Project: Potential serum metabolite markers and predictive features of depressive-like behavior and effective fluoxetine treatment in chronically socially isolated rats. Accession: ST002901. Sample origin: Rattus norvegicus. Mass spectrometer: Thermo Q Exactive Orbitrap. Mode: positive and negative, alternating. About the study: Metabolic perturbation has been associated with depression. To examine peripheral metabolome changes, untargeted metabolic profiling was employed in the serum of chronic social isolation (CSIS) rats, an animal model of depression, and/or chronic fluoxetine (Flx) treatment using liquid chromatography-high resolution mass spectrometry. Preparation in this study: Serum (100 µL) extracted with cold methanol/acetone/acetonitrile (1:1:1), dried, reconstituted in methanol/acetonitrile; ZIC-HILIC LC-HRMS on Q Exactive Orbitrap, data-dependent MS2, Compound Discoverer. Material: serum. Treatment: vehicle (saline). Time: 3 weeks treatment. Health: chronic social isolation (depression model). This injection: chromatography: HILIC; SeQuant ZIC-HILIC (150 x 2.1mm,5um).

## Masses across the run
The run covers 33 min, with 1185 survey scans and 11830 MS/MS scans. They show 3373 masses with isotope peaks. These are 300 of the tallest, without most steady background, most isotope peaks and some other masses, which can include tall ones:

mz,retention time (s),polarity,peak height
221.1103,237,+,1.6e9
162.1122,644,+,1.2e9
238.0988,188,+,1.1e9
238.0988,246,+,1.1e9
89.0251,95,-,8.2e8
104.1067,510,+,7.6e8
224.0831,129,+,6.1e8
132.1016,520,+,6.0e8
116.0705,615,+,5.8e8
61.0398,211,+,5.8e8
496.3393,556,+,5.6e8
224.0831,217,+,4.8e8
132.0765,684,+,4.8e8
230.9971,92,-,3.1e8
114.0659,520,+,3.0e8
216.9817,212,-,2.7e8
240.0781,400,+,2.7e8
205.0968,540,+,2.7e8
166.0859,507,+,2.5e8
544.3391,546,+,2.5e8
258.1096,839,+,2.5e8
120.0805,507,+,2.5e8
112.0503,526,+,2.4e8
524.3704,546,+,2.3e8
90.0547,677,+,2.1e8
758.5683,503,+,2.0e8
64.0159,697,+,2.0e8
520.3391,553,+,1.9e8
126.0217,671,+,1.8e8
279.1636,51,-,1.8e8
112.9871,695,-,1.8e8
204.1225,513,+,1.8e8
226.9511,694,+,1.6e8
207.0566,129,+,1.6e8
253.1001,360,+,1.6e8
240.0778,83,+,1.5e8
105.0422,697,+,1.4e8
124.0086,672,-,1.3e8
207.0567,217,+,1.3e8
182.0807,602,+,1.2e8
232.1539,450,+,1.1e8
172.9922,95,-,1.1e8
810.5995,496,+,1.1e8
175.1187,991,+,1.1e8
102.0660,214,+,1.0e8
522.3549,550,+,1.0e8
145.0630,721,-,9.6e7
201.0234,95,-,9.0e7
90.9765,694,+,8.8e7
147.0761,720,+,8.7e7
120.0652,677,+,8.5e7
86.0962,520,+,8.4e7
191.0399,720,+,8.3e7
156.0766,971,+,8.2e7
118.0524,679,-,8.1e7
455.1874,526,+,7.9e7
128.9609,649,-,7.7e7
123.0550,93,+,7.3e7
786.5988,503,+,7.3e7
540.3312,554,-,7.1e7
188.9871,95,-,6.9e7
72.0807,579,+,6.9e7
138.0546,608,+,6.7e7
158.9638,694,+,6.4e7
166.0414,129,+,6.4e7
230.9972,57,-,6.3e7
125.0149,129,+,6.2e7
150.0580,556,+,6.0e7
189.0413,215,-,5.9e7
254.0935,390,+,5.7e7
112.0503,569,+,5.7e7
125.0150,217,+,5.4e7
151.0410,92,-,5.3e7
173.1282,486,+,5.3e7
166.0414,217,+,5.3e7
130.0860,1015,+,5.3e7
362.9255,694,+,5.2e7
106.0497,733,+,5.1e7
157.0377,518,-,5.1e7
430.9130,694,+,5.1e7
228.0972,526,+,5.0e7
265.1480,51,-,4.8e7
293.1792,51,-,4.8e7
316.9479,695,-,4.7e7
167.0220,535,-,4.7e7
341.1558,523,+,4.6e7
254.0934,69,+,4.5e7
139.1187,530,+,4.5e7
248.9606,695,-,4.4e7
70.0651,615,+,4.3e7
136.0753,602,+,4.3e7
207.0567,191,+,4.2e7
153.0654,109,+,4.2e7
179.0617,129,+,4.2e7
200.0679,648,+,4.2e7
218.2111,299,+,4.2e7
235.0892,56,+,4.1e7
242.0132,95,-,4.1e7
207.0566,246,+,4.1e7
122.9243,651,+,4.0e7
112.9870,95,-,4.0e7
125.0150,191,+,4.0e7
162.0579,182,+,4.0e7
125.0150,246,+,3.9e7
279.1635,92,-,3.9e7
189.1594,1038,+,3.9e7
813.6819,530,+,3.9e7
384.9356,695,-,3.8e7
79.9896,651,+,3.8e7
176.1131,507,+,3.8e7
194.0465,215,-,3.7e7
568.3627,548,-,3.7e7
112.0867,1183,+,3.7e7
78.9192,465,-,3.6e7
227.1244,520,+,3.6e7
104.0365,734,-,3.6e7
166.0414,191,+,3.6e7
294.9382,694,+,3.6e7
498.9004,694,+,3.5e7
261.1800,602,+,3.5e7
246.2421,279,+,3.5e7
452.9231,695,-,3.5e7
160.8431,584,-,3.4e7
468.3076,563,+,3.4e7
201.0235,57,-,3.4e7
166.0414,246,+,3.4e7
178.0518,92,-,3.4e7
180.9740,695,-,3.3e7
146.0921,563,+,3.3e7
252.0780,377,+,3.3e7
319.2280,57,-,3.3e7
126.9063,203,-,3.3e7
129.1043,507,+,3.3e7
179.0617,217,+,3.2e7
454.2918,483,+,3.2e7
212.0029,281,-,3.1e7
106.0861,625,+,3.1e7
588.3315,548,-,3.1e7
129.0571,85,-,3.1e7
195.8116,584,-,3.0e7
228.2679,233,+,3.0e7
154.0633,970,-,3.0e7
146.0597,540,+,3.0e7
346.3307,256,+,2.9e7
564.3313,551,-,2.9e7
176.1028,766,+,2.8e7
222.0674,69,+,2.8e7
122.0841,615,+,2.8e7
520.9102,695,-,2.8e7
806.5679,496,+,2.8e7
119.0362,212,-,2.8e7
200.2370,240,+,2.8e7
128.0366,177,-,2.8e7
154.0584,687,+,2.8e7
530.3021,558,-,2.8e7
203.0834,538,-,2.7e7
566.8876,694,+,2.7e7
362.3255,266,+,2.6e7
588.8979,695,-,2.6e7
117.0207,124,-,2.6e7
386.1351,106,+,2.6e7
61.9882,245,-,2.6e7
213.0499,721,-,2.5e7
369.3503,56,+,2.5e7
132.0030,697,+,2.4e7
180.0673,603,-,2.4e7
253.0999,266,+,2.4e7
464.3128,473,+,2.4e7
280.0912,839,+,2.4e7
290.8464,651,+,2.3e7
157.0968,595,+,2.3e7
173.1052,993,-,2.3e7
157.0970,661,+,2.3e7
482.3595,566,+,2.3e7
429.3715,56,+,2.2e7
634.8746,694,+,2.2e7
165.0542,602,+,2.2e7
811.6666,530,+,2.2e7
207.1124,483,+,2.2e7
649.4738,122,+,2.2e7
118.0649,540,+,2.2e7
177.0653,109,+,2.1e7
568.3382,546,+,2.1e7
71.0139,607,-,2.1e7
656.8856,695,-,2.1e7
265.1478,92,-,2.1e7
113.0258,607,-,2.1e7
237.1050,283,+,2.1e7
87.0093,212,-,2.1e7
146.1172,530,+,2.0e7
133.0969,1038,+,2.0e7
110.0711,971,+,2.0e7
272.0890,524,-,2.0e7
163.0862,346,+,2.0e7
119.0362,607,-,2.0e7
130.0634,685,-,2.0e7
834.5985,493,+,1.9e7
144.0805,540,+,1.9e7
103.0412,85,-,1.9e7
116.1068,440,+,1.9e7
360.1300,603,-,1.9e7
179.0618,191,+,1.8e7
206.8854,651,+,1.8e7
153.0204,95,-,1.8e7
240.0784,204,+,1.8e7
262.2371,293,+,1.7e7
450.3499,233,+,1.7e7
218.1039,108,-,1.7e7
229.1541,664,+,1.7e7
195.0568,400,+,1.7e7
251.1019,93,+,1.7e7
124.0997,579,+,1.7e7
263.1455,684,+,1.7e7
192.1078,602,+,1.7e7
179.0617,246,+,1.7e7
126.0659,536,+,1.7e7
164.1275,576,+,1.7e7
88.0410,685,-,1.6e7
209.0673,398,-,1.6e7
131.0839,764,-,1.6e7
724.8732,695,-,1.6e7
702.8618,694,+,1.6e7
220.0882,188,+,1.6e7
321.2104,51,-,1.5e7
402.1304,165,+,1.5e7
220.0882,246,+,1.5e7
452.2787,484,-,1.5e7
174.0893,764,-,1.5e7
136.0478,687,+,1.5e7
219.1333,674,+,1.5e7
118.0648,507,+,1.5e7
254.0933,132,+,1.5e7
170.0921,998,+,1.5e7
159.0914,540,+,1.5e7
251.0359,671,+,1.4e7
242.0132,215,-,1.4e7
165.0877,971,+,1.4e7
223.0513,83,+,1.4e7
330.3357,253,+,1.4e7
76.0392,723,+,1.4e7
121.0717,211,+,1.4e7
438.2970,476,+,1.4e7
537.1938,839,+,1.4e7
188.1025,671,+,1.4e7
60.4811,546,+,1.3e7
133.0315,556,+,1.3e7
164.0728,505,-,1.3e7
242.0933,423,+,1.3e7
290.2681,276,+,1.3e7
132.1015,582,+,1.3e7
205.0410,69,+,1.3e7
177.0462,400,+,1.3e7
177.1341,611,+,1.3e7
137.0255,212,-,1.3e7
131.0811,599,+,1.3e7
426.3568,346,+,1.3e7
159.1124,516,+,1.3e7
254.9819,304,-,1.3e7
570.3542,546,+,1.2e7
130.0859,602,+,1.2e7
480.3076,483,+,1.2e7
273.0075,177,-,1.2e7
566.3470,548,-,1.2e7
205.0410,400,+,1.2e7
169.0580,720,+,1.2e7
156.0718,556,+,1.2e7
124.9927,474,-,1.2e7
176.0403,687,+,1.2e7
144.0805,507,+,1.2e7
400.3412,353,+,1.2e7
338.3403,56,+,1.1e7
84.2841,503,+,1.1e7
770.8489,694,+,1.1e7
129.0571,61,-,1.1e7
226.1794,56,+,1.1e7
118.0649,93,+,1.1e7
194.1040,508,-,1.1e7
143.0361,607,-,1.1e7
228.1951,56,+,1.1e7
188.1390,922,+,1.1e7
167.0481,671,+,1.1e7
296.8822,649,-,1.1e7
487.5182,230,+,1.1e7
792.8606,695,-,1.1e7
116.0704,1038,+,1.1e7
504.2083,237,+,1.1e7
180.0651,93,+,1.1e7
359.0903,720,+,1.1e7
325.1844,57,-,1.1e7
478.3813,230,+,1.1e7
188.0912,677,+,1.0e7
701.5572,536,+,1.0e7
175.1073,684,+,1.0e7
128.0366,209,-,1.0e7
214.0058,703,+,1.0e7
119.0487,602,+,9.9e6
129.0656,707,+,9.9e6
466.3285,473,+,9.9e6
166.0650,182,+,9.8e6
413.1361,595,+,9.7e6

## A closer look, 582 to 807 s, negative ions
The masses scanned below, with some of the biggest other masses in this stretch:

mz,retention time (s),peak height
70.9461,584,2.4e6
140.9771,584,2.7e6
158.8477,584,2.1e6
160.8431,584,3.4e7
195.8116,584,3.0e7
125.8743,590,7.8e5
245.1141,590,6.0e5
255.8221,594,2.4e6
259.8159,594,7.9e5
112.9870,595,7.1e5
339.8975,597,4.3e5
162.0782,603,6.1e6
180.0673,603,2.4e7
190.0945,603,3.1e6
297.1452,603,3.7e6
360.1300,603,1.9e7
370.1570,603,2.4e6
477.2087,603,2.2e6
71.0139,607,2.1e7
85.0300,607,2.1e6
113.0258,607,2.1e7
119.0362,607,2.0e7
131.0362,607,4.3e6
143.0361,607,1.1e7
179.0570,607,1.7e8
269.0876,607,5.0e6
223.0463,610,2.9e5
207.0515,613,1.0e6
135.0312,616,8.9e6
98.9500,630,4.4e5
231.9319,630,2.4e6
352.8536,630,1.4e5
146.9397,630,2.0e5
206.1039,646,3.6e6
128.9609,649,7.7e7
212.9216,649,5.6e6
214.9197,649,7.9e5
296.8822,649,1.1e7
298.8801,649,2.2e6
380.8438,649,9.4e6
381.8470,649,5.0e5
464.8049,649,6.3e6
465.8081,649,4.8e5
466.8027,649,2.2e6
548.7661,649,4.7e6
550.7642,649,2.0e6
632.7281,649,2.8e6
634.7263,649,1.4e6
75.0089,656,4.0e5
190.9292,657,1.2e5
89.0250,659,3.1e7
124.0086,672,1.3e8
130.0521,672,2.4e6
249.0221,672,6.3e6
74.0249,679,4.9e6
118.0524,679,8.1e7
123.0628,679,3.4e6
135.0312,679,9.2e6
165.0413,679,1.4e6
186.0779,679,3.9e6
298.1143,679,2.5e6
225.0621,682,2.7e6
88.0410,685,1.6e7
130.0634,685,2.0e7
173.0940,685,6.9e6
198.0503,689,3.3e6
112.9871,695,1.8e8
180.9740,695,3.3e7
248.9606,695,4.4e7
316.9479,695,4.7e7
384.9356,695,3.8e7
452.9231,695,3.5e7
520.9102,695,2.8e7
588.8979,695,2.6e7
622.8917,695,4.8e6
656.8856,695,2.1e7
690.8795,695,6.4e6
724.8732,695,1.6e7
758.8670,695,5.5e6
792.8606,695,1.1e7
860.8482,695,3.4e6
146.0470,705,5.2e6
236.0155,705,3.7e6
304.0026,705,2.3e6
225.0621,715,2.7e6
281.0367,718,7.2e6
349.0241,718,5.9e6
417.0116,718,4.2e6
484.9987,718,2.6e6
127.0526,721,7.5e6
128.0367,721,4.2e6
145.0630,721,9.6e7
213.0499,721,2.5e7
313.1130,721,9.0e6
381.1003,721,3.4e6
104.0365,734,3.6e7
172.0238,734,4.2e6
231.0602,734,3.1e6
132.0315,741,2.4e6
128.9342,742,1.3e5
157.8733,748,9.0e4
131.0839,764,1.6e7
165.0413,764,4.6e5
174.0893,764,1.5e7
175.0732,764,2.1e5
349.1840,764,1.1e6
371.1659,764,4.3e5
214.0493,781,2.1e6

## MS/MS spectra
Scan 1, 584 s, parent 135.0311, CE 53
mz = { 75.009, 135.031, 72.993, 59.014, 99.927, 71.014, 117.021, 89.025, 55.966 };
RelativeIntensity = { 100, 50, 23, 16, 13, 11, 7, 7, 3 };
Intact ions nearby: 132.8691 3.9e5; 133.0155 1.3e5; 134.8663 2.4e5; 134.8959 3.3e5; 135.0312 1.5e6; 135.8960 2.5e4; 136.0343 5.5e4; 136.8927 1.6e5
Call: Formula: undetermined. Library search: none.

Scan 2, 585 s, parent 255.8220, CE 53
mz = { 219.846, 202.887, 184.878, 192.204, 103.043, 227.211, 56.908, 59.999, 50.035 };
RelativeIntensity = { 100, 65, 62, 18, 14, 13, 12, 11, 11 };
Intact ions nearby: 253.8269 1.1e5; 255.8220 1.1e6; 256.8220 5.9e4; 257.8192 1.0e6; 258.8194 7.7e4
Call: Reads as inorganic or metal-containing ion.

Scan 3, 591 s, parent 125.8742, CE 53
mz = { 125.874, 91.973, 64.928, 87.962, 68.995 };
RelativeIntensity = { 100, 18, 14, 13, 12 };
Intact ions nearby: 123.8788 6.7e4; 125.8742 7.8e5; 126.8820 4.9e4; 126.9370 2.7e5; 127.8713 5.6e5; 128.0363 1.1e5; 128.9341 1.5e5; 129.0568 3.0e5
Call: Reads as inorganic or metal-containing ion.

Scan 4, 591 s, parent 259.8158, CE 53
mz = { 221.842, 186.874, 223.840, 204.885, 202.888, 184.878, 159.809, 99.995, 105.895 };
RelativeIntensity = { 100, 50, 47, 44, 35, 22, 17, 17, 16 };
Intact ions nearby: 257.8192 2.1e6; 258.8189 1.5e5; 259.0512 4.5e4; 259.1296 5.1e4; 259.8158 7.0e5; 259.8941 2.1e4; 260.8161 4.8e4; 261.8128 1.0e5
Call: Reads as inorganic or metal-containing ion.

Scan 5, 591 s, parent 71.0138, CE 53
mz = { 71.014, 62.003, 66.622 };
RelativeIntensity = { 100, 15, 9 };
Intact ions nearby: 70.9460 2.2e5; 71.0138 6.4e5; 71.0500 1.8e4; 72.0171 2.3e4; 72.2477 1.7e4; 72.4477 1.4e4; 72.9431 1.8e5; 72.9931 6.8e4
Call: The ion is C3H3O2-. Possibly formed in the source.

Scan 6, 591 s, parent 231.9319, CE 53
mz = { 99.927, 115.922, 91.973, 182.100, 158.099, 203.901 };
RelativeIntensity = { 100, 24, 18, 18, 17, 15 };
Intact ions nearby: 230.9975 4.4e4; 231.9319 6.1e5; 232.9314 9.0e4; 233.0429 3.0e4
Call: Reads as inorganic or metal-containing ion.

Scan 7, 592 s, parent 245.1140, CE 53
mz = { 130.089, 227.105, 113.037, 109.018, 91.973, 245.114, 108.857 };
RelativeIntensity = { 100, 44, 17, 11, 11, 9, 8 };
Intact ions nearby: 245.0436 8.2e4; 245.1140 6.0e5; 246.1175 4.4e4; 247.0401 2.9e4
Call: [M-H]- of C10H18N2O5; a weak lead is aspartylleucine, CC(C)CC(NC(=O)C(N)CC(=O)O)C(=O)O or something close to it. Class: Carboxylic acids and derivatives.
Fragment ions: m/z 245.114 C10H17N2O5- (precursor); m/z 227.105 C10H15N2O4- (loss of H2O); m/z 130.089 C6H12NO2-
Chance of each structure for C10H18N2O5 [M-H]-: aspartylleucine, CC(C)CC(NC(=O)C(N)CC(=O)O)C(=O)O 0.12; Asp-Ile, CCC(C)C(NC(=O)C(N)CC(=O)O)C(=O)O 0.10; other 0.78

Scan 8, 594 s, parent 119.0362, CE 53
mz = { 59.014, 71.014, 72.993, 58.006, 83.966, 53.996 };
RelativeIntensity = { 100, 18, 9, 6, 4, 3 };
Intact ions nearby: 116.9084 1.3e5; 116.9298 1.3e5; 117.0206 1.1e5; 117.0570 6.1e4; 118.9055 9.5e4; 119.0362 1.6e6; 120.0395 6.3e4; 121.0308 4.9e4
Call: Ion formula probably C5H3N4-. Another ion of the same compound would help confirm this. Much of the strong signal is not assigned to this ion.

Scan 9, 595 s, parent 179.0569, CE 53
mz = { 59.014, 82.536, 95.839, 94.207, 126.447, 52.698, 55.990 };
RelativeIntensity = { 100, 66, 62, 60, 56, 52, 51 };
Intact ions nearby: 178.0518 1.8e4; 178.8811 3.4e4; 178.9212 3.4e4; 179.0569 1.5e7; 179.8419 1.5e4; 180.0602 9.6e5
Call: The ion is C7H7N4O2-. This scan alone may not settle the call. Much of the strong signal is not assigned to this ion.

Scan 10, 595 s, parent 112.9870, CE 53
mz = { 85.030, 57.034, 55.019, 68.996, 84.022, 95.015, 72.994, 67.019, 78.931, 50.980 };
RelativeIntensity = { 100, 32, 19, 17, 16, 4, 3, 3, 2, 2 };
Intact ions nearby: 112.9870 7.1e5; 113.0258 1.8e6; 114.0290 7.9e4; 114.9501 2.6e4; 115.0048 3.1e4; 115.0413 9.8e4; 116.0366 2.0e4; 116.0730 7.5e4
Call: Formula: undetermined. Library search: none. The spectrum may be mixed.

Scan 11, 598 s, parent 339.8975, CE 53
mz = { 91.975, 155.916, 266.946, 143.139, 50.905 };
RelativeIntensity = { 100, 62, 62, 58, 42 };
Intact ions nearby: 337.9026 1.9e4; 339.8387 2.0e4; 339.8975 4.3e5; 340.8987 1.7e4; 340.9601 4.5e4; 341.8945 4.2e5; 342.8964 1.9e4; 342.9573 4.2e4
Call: Reads as inorganic or metal-containing ion.

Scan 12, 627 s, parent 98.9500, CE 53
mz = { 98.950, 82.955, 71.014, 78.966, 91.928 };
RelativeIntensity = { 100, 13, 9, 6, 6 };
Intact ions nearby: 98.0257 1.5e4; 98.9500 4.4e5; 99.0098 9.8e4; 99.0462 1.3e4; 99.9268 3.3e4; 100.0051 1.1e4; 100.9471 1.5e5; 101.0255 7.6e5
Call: Reads as inorganic or metal-containing ion.

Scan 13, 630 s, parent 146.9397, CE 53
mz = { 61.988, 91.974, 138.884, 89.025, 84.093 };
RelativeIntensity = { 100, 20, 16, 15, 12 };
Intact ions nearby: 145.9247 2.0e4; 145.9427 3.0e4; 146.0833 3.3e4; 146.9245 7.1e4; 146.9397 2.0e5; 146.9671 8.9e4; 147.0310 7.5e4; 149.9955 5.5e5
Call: Reads as inorganic or metal-containing ion. This scan alone may not settle the call. The spectrum may be mixed.

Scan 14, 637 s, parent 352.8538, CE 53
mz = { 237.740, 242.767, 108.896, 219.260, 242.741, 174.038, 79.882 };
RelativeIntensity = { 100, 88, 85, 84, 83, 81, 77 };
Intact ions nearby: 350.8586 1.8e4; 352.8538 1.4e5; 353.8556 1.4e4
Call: Reads as inorganic or metal-containing ion.

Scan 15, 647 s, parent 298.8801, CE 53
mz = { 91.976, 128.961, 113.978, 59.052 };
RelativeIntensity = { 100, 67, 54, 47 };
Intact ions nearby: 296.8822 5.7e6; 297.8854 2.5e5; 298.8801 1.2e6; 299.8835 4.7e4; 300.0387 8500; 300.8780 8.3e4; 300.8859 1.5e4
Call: Reads as inorganic or metal-containing ion.

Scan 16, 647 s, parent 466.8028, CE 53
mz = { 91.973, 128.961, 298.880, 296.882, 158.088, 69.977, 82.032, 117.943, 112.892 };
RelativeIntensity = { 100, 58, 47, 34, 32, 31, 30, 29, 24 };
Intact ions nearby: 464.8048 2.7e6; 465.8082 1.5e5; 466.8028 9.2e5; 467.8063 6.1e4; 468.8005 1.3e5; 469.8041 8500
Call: Reads as inorganic or metal-containing ion.

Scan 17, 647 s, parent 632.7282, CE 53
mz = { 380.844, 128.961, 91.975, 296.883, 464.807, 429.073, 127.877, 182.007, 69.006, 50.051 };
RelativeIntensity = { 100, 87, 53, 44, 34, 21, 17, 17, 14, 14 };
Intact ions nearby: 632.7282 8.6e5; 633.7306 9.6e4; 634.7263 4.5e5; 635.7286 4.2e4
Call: Reads as inorganic or metal-containing ion.

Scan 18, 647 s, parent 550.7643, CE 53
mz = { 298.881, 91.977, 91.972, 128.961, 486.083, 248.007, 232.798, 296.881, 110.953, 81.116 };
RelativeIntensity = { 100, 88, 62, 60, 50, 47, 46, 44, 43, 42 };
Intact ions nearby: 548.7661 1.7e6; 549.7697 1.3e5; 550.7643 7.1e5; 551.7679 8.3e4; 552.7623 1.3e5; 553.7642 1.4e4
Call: Reads as inorganic or metal-containing ion.

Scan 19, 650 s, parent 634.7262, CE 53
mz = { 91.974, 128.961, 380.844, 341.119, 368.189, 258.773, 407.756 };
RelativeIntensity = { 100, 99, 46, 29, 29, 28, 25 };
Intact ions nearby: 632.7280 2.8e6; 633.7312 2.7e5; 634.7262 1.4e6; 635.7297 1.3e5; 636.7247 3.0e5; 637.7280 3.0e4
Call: Reads as inorganic or metal-containing ion.

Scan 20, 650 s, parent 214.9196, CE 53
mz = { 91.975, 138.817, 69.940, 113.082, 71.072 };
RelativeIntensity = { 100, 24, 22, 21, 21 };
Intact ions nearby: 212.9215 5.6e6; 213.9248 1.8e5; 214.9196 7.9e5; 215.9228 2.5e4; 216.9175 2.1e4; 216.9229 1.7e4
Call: Reads as inorganic or metal-containing ion.

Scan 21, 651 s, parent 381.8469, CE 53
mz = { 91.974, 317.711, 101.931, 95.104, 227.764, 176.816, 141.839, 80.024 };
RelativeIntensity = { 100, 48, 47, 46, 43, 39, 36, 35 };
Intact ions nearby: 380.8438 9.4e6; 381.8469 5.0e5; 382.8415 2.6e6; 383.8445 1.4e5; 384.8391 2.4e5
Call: Reads as inorganic or metal-containing ion.

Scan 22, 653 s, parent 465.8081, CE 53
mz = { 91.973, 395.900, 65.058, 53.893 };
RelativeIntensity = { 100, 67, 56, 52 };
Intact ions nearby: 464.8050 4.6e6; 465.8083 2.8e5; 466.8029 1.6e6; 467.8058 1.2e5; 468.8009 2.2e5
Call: Reads as inorganic or metal-containing ion.

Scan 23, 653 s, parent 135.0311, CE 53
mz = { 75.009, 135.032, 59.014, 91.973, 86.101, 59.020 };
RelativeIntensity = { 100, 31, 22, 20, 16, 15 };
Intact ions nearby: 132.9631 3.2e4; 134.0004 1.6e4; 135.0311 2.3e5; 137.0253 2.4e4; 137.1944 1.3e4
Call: Formula: undetermined. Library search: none.

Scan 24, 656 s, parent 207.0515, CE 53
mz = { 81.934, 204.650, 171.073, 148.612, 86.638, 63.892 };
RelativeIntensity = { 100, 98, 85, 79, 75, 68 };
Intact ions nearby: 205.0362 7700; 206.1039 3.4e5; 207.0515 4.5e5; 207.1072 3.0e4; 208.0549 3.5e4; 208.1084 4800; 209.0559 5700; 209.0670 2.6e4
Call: Ion formula probably C7H11O7-. This scan alone may not settle the call. Much of the strong signal is not assigned to this ion.

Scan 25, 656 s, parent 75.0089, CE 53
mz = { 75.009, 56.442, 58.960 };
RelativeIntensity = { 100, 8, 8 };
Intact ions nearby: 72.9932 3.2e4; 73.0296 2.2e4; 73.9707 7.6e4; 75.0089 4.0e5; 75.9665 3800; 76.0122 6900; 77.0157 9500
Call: The ion is C2H3O3-. This scan alone may not settle the call.

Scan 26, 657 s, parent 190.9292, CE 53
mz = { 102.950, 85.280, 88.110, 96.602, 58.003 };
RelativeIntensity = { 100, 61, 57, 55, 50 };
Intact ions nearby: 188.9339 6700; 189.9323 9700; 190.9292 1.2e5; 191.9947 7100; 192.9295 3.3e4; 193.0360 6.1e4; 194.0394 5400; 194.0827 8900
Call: Reads as inorganic or metal-containing ion. This scan alone may not settle the call.

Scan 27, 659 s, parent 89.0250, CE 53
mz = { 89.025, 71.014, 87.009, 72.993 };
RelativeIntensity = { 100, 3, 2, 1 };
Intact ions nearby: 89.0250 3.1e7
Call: Ion C3H5O3-, likely [M-H]- of C3H6O3; structure open.
Fragment ions: m/z 89.025 C3H5O3- (precursor); m/z 72.993 C2HO3- (loss of CH4); m/z 71.014 C3H3O2- (loss of H2O)
Chance of each structure for C3H6O3 [M-H]-: Lactic acid, CC(O)C(=O)O 0.17; 1,1-dihydroxypropan-2-one, CC(=O)C(O)O 0.08; Dihydroxyacetone, O=C(CO)CO 0.06; prop-2-ene-1,1,2-triol, C=C(O)C(O)O 0.05; 3,3-dihydroxypropanal, O=CCC(O)O 0.04; other 0.60

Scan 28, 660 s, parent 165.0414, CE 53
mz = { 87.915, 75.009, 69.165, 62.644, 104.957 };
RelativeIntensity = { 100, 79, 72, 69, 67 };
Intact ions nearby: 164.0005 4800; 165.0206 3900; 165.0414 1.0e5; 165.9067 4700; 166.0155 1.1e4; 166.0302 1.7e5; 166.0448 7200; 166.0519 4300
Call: Ion formula probably C6H5N4O2-. Much of the strong signal is not assigned to this ion.

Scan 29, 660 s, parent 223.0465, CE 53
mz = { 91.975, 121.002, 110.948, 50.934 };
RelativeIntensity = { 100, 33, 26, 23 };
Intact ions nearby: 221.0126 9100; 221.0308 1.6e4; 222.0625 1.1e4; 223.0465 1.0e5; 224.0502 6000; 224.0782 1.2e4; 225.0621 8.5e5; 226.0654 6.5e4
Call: Reads as inorganic or metal-containing ion.

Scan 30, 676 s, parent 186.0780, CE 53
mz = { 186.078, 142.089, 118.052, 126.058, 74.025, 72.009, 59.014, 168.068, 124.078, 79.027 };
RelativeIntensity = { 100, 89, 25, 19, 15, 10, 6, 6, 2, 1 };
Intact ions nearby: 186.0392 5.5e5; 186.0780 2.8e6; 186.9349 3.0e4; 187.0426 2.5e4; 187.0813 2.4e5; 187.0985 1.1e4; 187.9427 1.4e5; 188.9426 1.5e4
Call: Mass differences fit CO2 to 142.089, C2H4O2 to 126.058. Formula: undetermined. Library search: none.

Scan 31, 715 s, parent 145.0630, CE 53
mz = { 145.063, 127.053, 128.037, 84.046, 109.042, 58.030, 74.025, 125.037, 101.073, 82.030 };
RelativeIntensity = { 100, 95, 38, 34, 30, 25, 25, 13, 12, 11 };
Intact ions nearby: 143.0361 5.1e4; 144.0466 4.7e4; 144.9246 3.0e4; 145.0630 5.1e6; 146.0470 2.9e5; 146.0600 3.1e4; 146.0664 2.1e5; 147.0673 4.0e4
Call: Ion C5H9N2O3-, likely [M-H]- of C5H10N2O3; structure open.
Fragment ions: m/z 145.063 C5H9N2O3- (precursor); m/z 127.053 C5H7N2O2- (loss of H2O); m/z 101.073 C4H9N2O- (loss of CO2); m/z 84.046 C4H6NO- (loss of CH3NO2); m/z 82.030 C4H4NO- (loss of CH5NO2); m/z 74.025 C2H4NO2- (loss of C3H5NO); m/z 58.030 C2H4NO- (loss of C3H5NO2)
Chance of each structure for C5H10N2O3 [M-H]-: Glutamine, NC(=O)CCC(N)C(=O)O 0.15; Ala-gly, CC(N)C(=O)NCC(=O)O 0.05; other 0.80

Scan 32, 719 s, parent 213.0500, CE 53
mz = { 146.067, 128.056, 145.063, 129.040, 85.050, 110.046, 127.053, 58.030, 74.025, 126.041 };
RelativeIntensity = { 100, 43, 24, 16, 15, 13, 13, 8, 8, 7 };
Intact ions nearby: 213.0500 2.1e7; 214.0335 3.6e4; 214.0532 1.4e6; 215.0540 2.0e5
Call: Comes out with scan 31, and together they fit one molecule, C5H10N2O3, as [M-H]- there and [M-H+HCOONa]- here. From this scan alone: Formula: undetermined. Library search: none.

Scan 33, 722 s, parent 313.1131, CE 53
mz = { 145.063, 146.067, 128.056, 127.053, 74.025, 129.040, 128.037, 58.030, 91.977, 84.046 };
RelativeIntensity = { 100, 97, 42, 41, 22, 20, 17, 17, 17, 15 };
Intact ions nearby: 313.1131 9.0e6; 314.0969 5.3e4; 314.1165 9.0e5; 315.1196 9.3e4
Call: Ion formula probably C10H18N4NaO6-. Another ion of the same compound would help confirm this.
Fragment ions: m/z 84.046 C4H6NO-; m/z 74.025 C2H4NO2-; m/z 58.030 C2H4NO-

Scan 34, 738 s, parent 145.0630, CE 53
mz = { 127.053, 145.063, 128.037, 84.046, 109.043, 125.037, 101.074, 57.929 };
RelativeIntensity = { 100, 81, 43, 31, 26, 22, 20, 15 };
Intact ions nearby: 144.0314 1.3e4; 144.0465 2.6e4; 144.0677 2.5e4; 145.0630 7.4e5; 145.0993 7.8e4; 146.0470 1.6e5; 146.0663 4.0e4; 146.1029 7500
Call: Mass differences fit NH3 to 128.037, H2O to 127.053, 2 H2O to 109.043, CO2 to 101.074. Formula: undetermined. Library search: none.

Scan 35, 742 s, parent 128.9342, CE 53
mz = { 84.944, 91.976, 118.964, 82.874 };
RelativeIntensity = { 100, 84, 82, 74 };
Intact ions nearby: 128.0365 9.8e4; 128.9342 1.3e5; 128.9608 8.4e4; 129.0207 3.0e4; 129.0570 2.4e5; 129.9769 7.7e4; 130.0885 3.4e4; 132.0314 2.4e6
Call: Reads as inorganic or metal-containing ion. The spectrum may be mixed.

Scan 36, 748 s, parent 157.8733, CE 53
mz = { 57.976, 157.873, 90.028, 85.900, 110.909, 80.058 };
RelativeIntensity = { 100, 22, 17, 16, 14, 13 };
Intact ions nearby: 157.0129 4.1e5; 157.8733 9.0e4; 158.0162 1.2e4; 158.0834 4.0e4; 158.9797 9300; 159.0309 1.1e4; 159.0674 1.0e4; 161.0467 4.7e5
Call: Reads as inorganic or metal-containing ion.

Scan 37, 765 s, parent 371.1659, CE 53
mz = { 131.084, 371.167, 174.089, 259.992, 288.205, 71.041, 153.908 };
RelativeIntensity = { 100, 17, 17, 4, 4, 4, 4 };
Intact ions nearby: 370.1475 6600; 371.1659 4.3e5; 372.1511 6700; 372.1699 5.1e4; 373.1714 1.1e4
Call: The ion is C12H24N6NaO6-. Another ion of the same compound would help confirm this.
Fragment ions: m/z 371.167 C12H24N6NaO6- (precursor); m/z 174.089 C6H12N3O3-

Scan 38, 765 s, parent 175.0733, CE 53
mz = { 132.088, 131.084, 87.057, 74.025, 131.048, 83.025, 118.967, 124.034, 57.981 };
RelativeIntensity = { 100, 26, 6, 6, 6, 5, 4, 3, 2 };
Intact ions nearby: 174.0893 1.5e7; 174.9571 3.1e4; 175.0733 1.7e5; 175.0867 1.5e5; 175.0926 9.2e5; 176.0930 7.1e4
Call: Formula: undetermined. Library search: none. The spectrum may be mixed.

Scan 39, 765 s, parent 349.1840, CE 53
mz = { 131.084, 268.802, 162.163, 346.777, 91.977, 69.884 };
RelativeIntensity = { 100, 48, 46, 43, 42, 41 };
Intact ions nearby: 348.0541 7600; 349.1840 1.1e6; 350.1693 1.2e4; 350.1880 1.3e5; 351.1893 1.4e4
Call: The ion is C12H25N6O6-. This scan alone may not settle the call. Much of the strong signal is not assigned to this ion.

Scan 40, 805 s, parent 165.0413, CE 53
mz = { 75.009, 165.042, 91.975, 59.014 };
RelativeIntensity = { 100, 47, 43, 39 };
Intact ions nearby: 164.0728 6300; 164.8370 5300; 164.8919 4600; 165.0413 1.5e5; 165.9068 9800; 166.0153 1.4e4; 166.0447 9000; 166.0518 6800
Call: Ion formula probably C5H9O6-.
Fragment ions: m/z 165.042 C5H9O6- (precursor); m/z 75.009 C2H3O3- (loss of C3H6O3); m/z 59.014 C2H3O2-

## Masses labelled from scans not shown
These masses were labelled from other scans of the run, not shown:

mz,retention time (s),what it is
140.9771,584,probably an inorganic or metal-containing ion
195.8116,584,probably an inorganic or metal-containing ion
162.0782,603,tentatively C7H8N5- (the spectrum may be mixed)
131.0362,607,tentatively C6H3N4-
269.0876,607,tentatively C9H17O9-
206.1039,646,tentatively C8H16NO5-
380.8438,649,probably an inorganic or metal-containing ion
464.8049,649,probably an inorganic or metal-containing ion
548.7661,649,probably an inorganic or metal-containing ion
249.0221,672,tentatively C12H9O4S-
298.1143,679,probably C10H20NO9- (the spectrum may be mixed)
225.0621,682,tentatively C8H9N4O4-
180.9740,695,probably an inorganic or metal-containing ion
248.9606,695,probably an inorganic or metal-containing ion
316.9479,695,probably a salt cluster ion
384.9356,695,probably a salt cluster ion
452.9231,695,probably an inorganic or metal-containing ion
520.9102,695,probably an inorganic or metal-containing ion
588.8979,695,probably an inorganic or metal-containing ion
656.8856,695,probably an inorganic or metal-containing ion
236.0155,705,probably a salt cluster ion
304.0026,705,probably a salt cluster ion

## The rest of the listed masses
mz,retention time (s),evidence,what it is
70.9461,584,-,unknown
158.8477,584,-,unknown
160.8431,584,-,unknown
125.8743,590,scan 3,probably an inorganic or metal-containing ion
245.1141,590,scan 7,"tentatively aspartylleucine or an isomer, C10H18N2O5 [M-H]-"
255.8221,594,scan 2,probably an inorganic or metal-containing ion
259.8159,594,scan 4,probably an inorganic or metal-containing ion
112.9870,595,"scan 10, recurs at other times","unknown (perhaps background, or a peak's tail)"
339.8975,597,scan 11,probably an inorganic or metal-containing ion
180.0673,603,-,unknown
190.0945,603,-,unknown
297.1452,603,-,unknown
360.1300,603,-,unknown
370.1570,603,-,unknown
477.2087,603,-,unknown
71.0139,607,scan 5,probably C3H3O2-
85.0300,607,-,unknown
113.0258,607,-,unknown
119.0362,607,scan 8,tentatively C5H3N4- (the spectrum may be mixed)
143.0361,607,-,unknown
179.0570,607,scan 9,probably C7H7N4O2- (the spectrum may be mixed)
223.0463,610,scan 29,probably an inorganic or metal-containing ion
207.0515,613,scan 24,tentatively C7H11O7- (the spectrum may be mixed)
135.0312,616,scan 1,unknown
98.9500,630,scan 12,probably an inorganic or metal-containing ion
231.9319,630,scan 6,probably an inorganic or metal-containing ion
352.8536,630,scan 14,probably an inorganic or metal-containing ion
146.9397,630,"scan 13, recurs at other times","probably an inorganic or metal-containing ion (perhaps background, or a peak's tail)"
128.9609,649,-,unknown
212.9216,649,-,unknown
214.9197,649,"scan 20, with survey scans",probably an isotope peak of 212.9216
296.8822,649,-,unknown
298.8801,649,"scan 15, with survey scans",probably an isotope peak of 296.8822
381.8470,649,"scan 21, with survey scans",probably an isotope peak of 380.8438
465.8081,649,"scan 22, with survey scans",probably an isotope peak of 464.8049
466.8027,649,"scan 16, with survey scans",probably an isotope peak of 464.8049
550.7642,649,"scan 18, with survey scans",probably an isotope peak of 548.7661
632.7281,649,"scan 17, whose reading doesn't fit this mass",unknown
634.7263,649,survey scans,probably an isotope peak of 632.7281
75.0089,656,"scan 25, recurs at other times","probably C2H3O3- (perhaps background, or a peak's tail)"
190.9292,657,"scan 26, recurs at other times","probably an inorganic or metal-containing ion (perhaps background, or a peak's tail)"
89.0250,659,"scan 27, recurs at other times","probably C3H6O3 [M-H]- (perhaps background, or a peak's tail)"
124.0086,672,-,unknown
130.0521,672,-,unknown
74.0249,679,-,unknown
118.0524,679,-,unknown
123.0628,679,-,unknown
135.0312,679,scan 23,unknown
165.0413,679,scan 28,tentatively C6H5N4O2- (the spectrum may be mixed)
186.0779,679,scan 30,unknown
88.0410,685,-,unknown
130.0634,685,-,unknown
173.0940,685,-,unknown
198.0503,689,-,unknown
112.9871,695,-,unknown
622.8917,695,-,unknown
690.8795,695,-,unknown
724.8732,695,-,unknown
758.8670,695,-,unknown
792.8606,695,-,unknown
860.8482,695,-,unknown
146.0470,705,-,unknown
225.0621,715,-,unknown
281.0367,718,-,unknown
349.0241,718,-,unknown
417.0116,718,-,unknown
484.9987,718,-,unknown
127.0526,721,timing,probably an in-source fragment of the molecule that gives 313.1130 (tentatively C10H18N4NaO6-)
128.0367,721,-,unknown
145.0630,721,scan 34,unknown
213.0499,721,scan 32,unknown
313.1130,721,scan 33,tentatively C10H18N4NaO6-
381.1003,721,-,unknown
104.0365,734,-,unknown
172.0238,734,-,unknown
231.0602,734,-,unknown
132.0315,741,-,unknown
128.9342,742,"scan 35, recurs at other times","probably an inorganic or metal-containing ion (perhaps background, or a peak's tail)"
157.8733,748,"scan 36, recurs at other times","probably an inorganic or metal-containing ion (perhaps background, or a peak's tail)"
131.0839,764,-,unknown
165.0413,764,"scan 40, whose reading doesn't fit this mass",unknown
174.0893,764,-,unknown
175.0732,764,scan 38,unknown
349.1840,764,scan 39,probably C12H25N6O6- (the spectrum may be mixed)
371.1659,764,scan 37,probably C12H24N6NaO6-
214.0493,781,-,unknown